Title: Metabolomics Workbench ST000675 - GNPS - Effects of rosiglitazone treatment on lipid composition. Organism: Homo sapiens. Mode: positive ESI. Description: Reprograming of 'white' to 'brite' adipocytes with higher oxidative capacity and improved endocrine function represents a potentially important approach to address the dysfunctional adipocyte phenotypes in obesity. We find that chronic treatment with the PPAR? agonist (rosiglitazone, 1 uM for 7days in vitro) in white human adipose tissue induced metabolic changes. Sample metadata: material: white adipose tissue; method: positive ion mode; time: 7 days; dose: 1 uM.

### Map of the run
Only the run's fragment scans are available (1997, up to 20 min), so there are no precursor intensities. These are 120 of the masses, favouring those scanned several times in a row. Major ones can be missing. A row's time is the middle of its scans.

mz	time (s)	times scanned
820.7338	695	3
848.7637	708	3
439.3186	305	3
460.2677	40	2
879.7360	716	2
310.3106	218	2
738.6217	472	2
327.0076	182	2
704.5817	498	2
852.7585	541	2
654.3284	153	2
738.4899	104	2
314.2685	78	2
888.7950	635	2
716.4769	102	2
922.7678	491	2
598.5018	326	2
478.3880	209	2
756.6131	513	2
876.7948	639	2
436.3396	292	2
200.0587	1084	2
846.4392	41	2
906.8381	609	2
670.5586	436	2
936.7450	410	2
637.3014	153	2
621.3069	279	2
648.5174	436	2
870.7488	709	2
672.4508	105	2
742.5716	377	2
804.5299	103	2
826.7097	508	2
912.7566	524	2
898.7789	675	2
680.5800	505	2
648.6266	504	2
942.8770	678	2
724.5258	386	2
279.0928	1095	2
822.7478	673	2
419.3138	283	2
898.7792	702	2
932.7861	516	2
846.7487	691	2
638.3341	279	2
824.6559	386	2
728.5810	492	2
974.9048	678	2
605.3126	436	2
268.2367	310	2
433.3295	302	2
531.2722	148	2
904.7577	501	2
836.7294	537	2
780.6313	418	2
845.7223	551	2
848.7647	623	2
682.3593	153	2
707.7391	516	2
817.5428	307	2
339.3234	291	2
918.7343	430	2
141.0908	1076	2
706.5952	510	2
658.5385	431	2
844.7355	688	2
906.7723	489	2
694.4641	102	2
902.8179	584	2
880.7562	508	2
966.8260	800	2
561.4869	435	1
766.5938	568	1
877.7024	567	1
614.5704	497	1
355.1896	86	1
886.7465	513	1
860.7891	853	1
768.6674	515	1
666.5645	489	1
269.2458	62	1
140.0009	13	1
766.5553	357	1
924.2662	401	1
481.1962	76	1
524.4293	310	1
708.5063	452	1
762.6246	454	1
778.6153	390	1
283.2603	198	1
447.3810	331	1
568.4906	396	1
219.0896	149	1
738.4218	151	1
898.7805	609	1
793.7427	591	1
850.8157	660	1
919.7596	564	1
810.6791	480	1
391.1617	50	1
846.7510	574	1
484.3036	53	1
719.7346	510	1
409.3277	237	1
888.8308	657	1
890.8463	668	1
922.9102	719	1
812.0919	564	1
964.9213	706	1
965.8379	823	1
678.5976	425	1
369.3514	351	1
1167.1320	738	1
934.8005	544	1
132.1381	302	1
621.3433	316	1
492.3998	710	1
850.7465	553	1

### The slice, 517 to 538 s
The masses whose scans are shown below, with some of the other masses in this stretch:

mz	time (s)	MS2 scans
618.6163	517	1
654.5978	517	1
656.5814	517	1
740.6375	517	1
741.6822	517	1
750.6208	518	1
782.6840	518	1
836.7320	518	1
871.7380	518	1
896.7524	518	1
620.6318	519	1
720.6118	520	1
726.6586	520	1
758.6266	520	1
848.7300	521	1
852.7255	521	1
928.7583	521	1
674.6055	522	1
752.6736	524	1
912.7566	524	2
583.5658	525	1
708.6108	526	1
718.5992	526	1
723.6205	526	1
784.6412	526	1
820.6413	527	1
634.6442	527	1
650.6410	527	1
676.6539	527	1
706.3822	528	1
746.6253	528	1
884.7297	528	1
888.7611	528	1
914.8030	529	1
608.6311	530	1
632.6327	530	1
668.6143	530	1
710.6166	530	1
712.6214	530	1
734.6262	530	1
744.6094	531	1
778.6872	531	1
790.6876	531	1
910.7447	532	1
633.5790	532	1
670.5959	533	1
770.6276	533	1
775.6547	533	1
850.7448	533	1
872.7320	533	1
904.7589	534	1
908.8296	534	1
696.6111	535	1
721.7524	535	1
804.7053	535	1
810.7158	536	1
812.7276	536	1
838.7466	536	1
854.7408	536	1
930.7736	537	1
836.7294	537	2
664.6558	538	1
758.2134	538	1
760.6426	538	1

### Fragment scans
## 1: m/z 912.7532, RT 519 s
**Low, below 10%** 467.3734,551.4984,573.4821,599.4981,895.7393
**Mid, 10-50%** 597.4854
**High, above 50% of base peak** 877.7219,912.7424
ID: Ion C57H102NO7+, likely [M+NH4]+ of C57H98O7; structure open. A better scan would help confirm this. (p = 0.73).
Peak formulas, by exact mass: m/z 895.7393 C57H99O7+ (NH3 lost); m/z 877.7219 C57H97O6+ (H2O + NH3 lost); m/z 599.4981 C39H67O4+; m/z 597.4854 C39H65O4+; m/z 551.4984 C35H67O4+; m/z 467.3734 C28H51O5+

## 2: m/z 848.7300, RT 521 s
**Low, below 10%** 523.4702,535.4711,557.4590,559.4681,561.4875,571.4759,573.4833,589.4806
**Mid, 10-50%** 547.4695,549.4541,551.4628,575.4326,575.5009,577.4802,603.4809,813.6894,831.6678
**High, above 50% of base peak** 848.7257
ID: Ion formula probably C52H98NO7+. (p = 0.84).
Peak formulas, by exact mass: m/z 848.7257 C52H98NO7+ precursor; m/z 813.6894 C52H93O6+ (H2O + NH3 lost); m/z 589.4806 C37H65O5+; m/z 577.4802 C36H65O5+; m/z 575.5009 C37H67O4+; m/z 573.4833 C37H65O4+; m/z 561.4875 C36H65O4+; m/z 559.4681 C36H63O4+; m/z 551.4628 C34H63O5+; m/z 549.4541 C34H61O5+; m/z 547.4695 C35H63O4+; m/z 535.4711 C34H63O4+; m/z 523.4702 C33H63O4+

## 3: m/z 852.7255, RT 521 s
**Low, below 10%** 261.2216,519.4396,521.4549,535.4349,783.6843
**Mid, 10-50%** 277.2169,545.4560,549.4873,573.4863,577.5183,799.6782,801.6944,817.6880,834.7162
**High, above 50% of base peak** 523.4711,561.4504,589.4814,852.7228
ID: Ion formula probably C51H98NO8+.

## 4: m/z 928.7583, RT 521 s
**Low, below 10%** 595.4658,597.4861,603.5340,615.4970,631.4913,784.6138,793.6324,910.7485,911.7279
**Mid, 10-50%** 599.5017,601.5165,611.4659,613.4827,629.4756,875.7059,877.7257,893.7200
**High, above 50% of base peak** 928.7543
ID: The ion is C57H102NO8+. (p = 0.99).
Peak formulas, by exact mass: m/z 928.7543 C57H102NO8+ precursor; m/z 911.7279 C57H99O8+ (NH3 lost); m/z 910.7485 C57H100NO7+ (H2O lost); m/z 893.7200 C57H97O7+ (H2O + NH3 lost); m/z 875.7059 C57H95O6+ (2 H2O + NH3 lost); m/z 784.6138 C48H82NO7+; m/z 631.4913 C39H67O6+; m/z 629.4756 C39H65O6+; m/z 615.4970 C39H67O5+; m/z 613.4827 C39H65O5+; m/z 611.4659 C39H63O5+; m/z 603.5340 C39H71O4+; m/z 601.5165 C39H69O4+; m/z 599.5017 C39H67O4+; m/z 597.4861 C39H65O4+

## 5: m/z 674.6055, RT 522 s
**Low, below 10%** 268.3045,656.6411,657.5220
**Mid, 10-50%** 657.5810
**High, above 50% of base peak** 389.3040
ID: Ion C43H80NO4+, likely [M+NH4]+ of C43H76O4; structure open. (p = 0.96). Likely class: Glycerolipids.
Peak formulas, by exact mass: m/z 657.5810 C43H77O4+ (NH3 lost); m/z 389.3040 C25H41O3+

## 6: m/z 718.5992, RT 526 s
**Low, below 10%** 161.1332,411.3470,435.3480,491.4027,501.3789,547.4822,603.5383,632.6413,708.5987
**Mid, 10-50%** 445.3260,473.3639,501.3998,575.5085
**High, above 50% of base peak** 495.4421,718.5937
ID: Ion formula probably C44H80NO6+. A better scan would help confirm this. (p = 0.72).
Peak formulas, by exact mass: m/z 718.5937 C44H80NO6+ precursor; m/z 603.5383 C39H71O4+; m/z 495.4421 C31H59O4+; m/z 473.3639 C30H49O4+; m/z 435.3480 C27H47O4+; m/z 411.3470 C25H47O4+; m/z 161.1332 C12H17+

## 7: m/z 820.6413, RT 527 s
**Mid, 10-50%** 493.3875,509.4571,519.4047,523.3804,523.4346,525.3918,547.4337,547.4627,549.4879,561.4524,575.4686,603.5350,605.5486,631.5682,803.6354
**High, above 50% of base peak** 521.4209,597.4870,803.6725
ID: Ion formula probably C52H86NO6+.
Peak formulas, by exact mass: m/z 631.5682 C41H75O4+; m/z 605.5486 C39H73O4+; m/z 603.5350 C39H71O4+; m/z 597.4870 C39H65O4+; m/z 575.4686 C36H63O5+; m/z 561.4524 C35H61O5+; m/z 549.4879 C35H65O4+; m/z 547.4337 C34H59O5+; m/z 525.3918 C34H53O4+; m/z 523.4346 C32H59O5+; m/z 523.3804 C34H51O4+; m/z 521.4209 C32H57O5+; m/z 519.4047 C32H55O5+; m/z 509.4571 C32H61O4+; m/z 493.3875 C30H53O5+

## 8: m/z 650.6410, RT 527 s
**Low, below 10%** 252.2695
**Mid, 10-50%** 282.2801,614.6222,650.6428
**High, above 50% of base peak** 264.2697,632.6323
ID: Cer 18:1;O2/24:0, C42H83NO3, [M+H]+; ceramide by its class-specific fragments.
Peak formulas, by exact mass: m/z 650.6428 C42H84NO3+ precursor; m/z 632.6323 C42H82NO2+ (H2O lost); m/z 614.6222 C42H80NO+ (2 H2O lost); m/z 282.2801 C18H36NO+; m/z 264.2697 C18H34N+; m/z 252.2695 C17H34N+

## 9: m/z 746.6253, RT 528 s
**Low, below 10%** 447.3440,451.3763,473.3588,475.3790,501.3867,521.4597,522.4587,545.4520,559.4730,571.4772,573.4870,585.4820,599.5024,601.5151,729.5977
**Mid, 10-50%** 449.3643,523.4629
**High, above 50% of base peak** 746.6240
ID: The ion is C46H84NO6+. (p = 0.93).
Peak formulas, by exact mass: m/z 746.6240 C46H84NO6+ precursor; m/z 729.5977 C46H81O6+ (NH3 lost); m/z 601.5151 C39H69O4+; m/z 599.5024 C39H67O4+; m/z 573.4870 C37H65O4+; m/z 559.4730 C36H63O4+; m/z 545.4520 C35H61O4+; m/z 521.4597 C33H61O4+; m/z 475.3790 C30H51O4+; m/z 473.3588 C30H49O4+; m/z 451.3763 C28H51O4+; m/z 449.3643 C28H49O4+; m/z 447.3440 C28H47O4+

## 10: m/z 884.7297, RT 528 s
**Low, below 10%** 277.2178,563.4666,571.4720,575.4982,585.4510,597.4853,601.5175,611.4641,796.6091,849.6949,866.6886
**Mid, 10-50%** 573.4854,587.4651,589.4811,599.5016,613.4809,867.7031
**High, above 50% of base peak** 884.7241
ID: Losses from the precursor: NH3 to 867.7031, H2O + NH3 to 849.6949.

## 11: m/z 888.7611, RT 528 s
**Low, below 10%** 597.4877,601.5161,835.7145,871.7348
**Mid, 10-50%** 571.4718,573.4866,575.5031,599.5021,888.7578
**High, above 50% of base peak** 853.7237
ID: Ion C55H102NO7+, likely [M+NH4]+ of C55H98O7; structure open. (p = 0.88). Likely class: Glycerolipids.
Peak formulas, by exact mass: m/z 888.7578 C55H102NO7+ precursor; m/z 871.7348 C55H99O7+ (NH3 lost); m/z 853.7237 C55H97O6+ (H2O + NH3 lost); m/z 835.7145 C55H95O5+ (2 H2O + NH3 lost); m/z 601.5161 C39H69O4+; m/z 599.5021 C39H67O4+; m/z 575.5031 C37H67O4+; m/z 573.4866 C37H65O4+; m/z 571.4718 C37H63O4+

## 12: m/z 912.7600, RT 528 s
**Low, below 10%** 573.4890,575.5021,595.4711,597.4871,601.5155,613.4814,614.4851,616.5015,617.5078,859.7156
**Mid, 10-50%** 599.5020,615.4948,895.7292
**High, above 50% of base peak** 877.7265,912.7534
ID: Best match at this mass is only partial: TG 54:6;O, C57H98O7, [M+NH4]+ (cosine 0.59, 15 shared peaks). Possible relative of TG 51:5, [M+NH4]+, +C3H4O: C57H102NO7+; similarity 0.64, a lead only. Losses from the precursor: H2O + NH3 to 877.7265.

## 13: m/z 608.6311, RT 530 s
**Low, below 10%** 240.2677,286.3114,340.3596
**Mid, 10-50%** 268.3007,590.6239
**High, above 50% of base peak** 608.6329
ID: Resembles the [M+H]+ spectrum of Cer 40:0;O2 (m/z 624.6289); the precursor differs by -O. That gives C40H81NO2 ([M+H]+). Reads as one oxygen fewer (a deoxy form). Treat the relationship as a lead only.
Peak formulas, by exact mass: m/z 608.6329 C40H82NO2+ precursor; m/z 590.6239 C40H80NO+ (H2O lost); m/z 340.3596 C22H46NO+; m/z 286.3114 C18H40NO+; m/z 268.3007 C18H38N+; m/z 240.2677 C16H34N+

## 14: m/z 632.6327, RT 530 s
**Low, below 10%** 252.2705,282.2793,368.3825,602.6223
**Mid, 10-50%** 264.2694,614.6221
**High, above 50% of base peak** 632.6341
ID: Appears at about the same time as scan 8, and the two masses fit one molecule, C42H83NO3, as [M+H]+ there and [M+H-H2O]+ here. That would make the ion C42H82NO2+.
Peak formulas, by exact mass: m/z 632.6341 C42H82NO2+ precursor; m/z 614.6221 C42H80NO+ (H2O lost); m/z 602.6223 C41H80NO+ (CH2O lost); m/z 282.2793 C18H36NO+; m/z 264.2694 C18H34N+; m/z 252.2705 C17H34N+

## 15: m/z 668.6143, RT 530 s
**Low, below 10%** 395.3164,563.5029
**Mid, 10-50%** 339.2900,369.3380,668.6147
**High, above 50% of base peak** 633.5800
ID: diacylglycerol; DG 18:1_20:0; C41H78O5; [M+NH4]+. Chain lengths come from the fragments; sn-positions and double-bond positions are open.
Peak formulas, by exact mass: m/z 668.6147 C41H82NO5+ precursor; m/z 633.5800 C41H77O4+ (H2O + NH3 lost); m/z 369.3380 C23H45O3+; m/z 339.2900 C21H39O3+

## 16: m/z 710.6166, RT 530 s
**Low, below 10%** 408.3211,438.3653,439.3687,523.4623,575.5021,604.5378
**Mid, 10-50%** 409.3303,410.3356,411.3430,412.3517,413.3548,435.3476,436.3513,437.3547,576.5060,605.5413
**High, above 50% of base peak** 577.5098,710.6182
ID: Ion formula probably C43H82NO6+. What was isolated is the M+2 isotope of that ion. (p = 0.53)

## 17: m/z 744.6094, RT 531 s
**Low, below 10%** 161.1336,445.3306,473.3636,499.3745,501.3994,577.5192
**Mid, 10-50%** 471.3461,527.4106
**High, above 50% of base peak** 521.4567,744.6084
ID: Ion formula probably C46H82NO6+.
Peak formulas, by exact mass: m/z 744.6084 C46H82NO6+ precursor; m/z 577.5192 C37H69O4+; m/z 527.4106 C34H55O4+; m/z 521.4567 C33H61O4+; m/z 499.3745 C32H51O4+; m/z 473.3636 C30H49O4+; m/z 471.3461 C30H47O4+; m/z 445.3306 C28H45O4+; m/z 161.1336 C12H17+

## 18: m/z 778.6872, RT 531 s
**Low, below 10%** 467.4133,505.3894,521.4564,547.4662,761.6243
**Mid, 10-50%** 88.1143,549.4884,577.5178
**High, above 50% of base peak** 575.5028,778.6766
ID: Ion C48H92NO6+, likely [M+NH4]+ of C48H88O6; structure open. (p = 0.98).
Peak formulas, by exact mass: m/z 577.5178 C37H69O4+; m/z 575.5028 C37H67O4+; m/z 549.4884 C35H65O4+; m/z 521.4564 C33H61O4+; m/z 467.4133 C29H55O4+

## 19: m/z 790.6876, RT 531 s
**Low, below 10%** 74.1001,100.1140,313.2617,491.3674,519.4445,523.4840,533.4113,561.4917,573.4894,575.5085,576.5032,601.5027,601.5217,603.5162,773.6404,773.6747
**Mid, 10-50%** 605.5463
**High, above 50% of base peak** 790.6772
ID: Ion formula probably C49H92NO6+. (p = 0.74).
Peak formulas, by exact mass: m/z 605.5463 C39H73O4+; m/z 601.5217 C39H69O4+; m/z 576.5032 C36H66NO4+; m/z 573.4894 C37H65O4+; m/z 561.4917 C36H65O4+; m/z 519.4445 C33H59O4+

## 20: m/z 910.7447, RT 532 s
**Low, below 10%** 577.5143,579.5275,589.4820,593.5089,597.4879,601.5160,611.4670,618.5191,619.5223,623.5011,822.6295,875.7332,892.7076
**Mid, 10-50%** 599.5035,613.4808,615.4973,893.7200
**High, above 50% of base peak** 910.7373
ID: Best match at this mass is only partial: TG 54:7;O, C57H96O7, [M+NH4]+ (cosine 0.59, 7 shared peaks). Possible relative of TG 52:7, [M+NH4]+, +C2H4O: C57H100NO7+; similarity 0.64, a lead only. Losses from the precursor: NH3 to 893.7200.

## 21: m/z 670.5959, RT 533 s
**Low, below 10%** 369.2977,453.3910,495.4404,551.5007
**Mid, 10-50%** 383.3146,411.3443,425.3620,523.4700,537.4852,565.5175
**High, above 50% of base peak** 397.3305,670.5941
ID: Level 3: TG 37:0 | C40H76O6 | [M+NH4]+.
Peak formulas, by exact mass: m/z 670.5941 C40H80NO6+ precursor; m/z 565.5175 C36H69O4+; m/z 551.5007 C35H67O4+; m/z 537.4852 C34H65O4+; m/z 523.4700 C33H63O4+; m/z 495.4404 C31H59O4+; m/z 453.3910 C28H53O4+; m/z 425.3620 C26H49O4+; m/z 411.3443 C25H47O4+; m/z 397.3305 C24H45O4+; m/z 383.3146 C23H43O4+; m/z 369.2977 C22H41O4+

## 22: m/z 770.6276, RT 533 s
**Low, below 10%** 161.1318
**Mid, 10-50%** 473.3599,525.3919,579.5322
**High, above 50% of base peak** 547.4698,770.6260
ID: Ion formula probably C48H84NO6+.
Peak formulas, by exact mass: m/z 770.6260 C48H84NO6+ precursor; m/z 579.5322 C37H71O4+; m/z 547.4698 C35H63O4+; m/z 525.3919 C34H53O4+; m/z 473.3599 C30H49O4+; m/z 161.1318 C12H17+

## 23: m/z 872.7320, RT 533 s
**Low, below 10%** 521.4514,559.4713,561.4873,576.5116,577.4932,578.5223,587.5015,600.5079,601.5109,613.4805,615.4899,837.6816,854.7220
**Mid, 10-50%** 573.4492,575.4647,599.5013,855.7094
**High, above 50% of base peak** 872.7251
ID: The ion is C54H98NO7+. (p = 0.97).
Peak formulas, by exact mass: m/z 872.7251 C54H98NO7+ precursor; m/z 855.7094 C54H95O7+ (NH3 lost); m/z 854.7220 C54H96NO6+ (H2O lost); m/z 613.4805 C39H65O5+; m/z 599.5013 C39H67O4+; m/z 587.5015 C38H67O4+; m/z 575.4647 C36H63O5+; m/z 573.4492 C36H61O5+; m/z 561.4873 C36H65O4+; m/z 559.4713 C36H63O4+

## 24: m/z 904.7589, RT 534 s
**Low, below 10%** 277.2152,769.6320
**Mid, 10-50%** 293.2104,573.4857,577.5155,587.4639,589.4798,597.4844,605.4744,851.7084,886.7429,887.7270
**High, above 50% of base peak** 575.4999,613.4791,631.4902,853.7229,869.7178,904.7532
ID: The ion is C55H102NO8+. (p = 0.99). Likely class: Glycerolipids.
Peak formulas, by exact mass: m/z 904.7532 C55H102NO8+ precursor; m/z 887.7270 C55H99O8+ (NH3 lost); m/z 886.7429 C55H100NO7+ (H2O lost); m/z 869.7178 C55H97O7+ (H2O + NH3 lost); m/z 851.7084 C55H95O6+ (2 H2O + NH3 lost); m/z 631.4902 C39H67O6+; m/z 605.4744 C37H65O6+; m/z 589.4798 C37H65O5+; m/z 587.4639 C37H63O5+; m/z 577.5155 C37H69O4+; m/z 575.4999 C37H67O4+; m/z 573.4857 C37H65O4+; m/z 293.2104 C18H29O3+; m/z 277.2152 C18H29O2+

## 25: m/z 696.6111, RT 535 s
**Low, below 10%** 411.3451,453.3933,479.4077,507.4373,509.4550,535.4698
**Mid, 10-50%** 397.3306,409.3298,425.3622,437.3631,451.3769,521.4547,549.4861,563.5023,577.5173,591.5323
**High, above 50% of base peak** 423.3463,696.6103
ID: [M+NH4]+ of TG 39:1, C42H78O6 (rule-based lipid annotation).
Peak formulas, by exact mass: m/z 696.6103 C42H82NO6+ precursor; m/z 591.5323 C38H71O4+; m/z 577.5173 C37H69O4+; m/z 563.5023 C36H67O4+; m/z 549.4861 C35H65O4+; m/z 535.4698 C34H63O4+; m/z 521.4547 C33H61O4+; m/z 509.4550 C32H61O4+; m/z 507.4373 C32H59O4+; m/z 479.4077 C30H55O4+; m/z 453.3933 C28H53O4+; m/z 451.3769 C28H51O4+; m/z 437.3631 C27H49O4+; m/z 425.3622 C26H49O4+; m/z 423.3463 C26H47O4+; m/z 411.3451 C25H47O4+; m/z 409.3298 C25H45O4+; m/z 397.3306 C24H45O4+

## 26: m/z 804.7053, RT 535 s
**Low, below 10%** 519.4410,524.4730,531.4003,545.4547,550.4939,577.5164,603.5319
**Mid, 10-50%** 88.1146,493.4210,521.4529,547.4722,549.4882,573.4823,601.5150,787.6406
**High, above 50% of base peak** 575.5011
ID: Level 3: TG 47:3 | C50H90O6 | [M+NH4]+. Only the total of carbons and double bonds is known.
Peak formulas, by exact mass: m/z 603.5319 C39H71O4+; m/z 601.5150 C39H69O4+; m/z 577.5164 C37H69O4+; m/z 575.5011 C37H67O4+; m/z 549.4882 C35H65O4+; m/z 547.4722 C35H63O4+; m/z 545.4547 C35H61O4+; m/z 521.4529 C33H61O4+; m/z 519.4410 C33H59O4+; m/z 493.4210 C31H57O4+

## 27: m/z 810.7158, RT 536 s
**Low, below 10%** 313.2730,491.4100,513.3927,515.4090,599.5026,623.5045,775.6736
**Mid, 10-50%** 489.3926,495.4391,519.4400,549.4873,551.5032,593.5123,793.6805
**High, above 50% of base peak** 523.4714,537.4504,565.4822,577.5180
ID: Ion formula probably C49H96NO7+. (p = 0.83).
Peak formulas, by exact mass: m/z 593.5123 C37H69O5+; m/z 577.5180 C37H69O4+; m/z 565.4822 C35H65O5+; m/z 551.5032 C35H67O4+; m/z 549.4873 C35H65O4+; m/z 537.4504 C33H61O5+; m/z 523.4714 C33H63O4+; m/z 495.4391 C31H59O4+; m/z 313.2730 C19H37O3+

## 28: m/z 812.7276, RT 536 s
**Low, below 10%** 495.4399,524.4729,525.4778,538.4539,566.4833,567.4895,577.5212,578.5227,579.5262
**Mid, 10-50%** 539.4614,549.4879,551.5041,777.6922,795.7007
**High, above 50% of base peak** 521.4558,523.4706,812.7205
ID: Losses from the precursor: NH3 to 795.7007, H2O + NH3 to 777.6922.

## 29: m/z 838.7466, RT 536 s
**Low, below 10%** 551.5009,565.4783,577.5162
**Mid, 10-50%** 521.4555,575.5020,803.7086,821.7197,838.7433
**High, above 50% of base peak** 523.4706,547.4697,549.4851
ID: Ion C51H100NO7+, likely [M+NH4]+ of C51H96O7; structure open. (p = 0.93).
Peak formulas, by exact mass: m/z 838.7433 C51H100NO7+ precursor; m/z 821.7197 C51H97O7+ (NH3 lost); m/z 803.7086 C51H95O6+ (H2O + NH3 lost); m/z 577.5162 C37H69O4+; m/z 565.4783 C35H65O5+; m/z 551.5009 C35H67O4+; m/z 549.4851 C35H65O4+; m/z 523.4706 C33H63O4+; m/z 521.4555 C33H61O4+

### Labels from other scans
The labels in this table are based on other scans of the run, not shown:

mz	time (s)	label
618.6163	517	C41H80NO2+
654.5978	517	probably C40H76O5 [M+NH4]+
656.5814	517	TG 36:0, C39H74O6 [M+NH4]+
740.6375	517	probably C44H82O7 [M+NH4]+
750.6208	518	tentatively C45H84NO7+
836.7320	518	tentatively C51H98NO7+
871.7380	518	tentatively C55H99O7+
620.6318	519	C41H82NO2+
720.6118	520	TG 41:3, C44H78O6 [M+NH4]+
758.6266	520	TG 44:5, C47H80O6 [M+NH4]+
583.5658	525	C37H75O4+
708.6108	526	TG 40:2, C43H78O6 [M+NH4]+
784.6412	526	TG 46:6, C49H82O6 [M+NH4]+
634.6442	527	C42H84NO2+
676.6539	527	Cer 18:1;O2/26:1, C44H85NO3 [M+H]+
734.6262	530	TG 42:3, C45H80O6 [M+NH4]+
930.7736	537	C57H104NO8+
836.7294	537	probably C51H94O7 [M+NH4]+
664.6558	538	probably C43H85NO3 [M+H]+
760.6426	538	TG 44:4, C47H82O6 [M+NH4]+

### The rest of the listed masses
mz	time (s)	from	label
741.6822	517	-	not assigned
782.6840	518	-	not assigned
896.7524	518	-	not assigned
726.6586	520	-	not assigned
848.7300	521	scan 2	tentatively C52H98NO7+
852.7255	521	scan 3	tentatively C51H98NO8+
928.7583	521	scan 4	C57H102NO8+
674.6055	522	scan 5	probably C43H76O4 [M+NH4]+
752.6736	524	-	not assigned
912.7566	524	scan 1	probably C57H98O7 [M+NH4]+
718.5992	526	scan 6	tentatively C44H80NO6+
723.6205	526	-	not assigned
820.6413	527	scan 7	tentatively C52H86NO6+
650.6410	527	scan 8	Cer 18:1;O2/24:0, C42H83NO3 [M+H]+
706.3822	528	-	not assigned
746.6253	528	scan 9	C46H84NO6+
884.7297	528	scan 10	not assigned
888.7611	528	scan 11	probably C55H98O7 [M+NH4]+
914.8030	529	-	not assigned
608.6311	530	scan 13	probably C40H81NO2 [M+H]+
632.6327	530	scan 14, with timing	probably [M+H-H2O]+ of the molecule that gives 650.6410 (Cer 18:1;O2/24:0)
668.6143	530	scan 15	DG 18:1_20:0, C41H78O5 [M+NH4]+
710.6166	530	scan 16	perhaps an isotope peak of C43H82NO6+
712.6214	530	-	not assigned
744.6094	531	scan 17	tentatively C46H82NO6+
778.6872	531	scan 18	probably C48H88O6 [M+NH4]+
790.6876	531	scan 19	tentatively C49H92NO6+
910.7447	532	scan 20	not assigned
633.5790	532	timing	probably [M+H-H2O]+ of the molecule that gives 668.6143 (DG 18:1_20:0)
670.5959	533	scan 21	TG 37:0, C40H76O6 [M+NH4]+
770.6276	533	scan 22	tentatively C48H84NO6+
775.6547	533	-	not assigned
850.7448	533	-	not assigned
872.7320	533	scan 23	C54H98NO7+
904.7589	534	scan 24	C55H102NO8+
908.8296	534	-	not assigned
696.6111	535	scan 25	TG 39:1, C42H78O6 [M+NH4]+
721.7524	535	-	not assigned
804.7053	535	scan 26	TG 47:3, C50H90O6 [M+NH4]+
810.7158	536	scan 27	tentatively C49H96NO7+
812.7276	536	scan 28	not assigned
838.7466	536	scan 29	probably C51H96O7 [M+NH4]+
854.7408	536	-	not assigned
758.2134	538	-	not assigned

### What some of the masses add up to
- At 527 s, 2 masses probably come from one molecule, Cer 18:1;O2/24:0 (C42H83NO3): 650.6410 [M+H]+ and 632.6327 [M+H-H2O]+.
- At 530 s, 2 masses probably come from one molecule, DG 18:1_20:0 (C41H78O5): 668.6143 [M+NH4]+ and 633.5790 [M+H-H2O]+.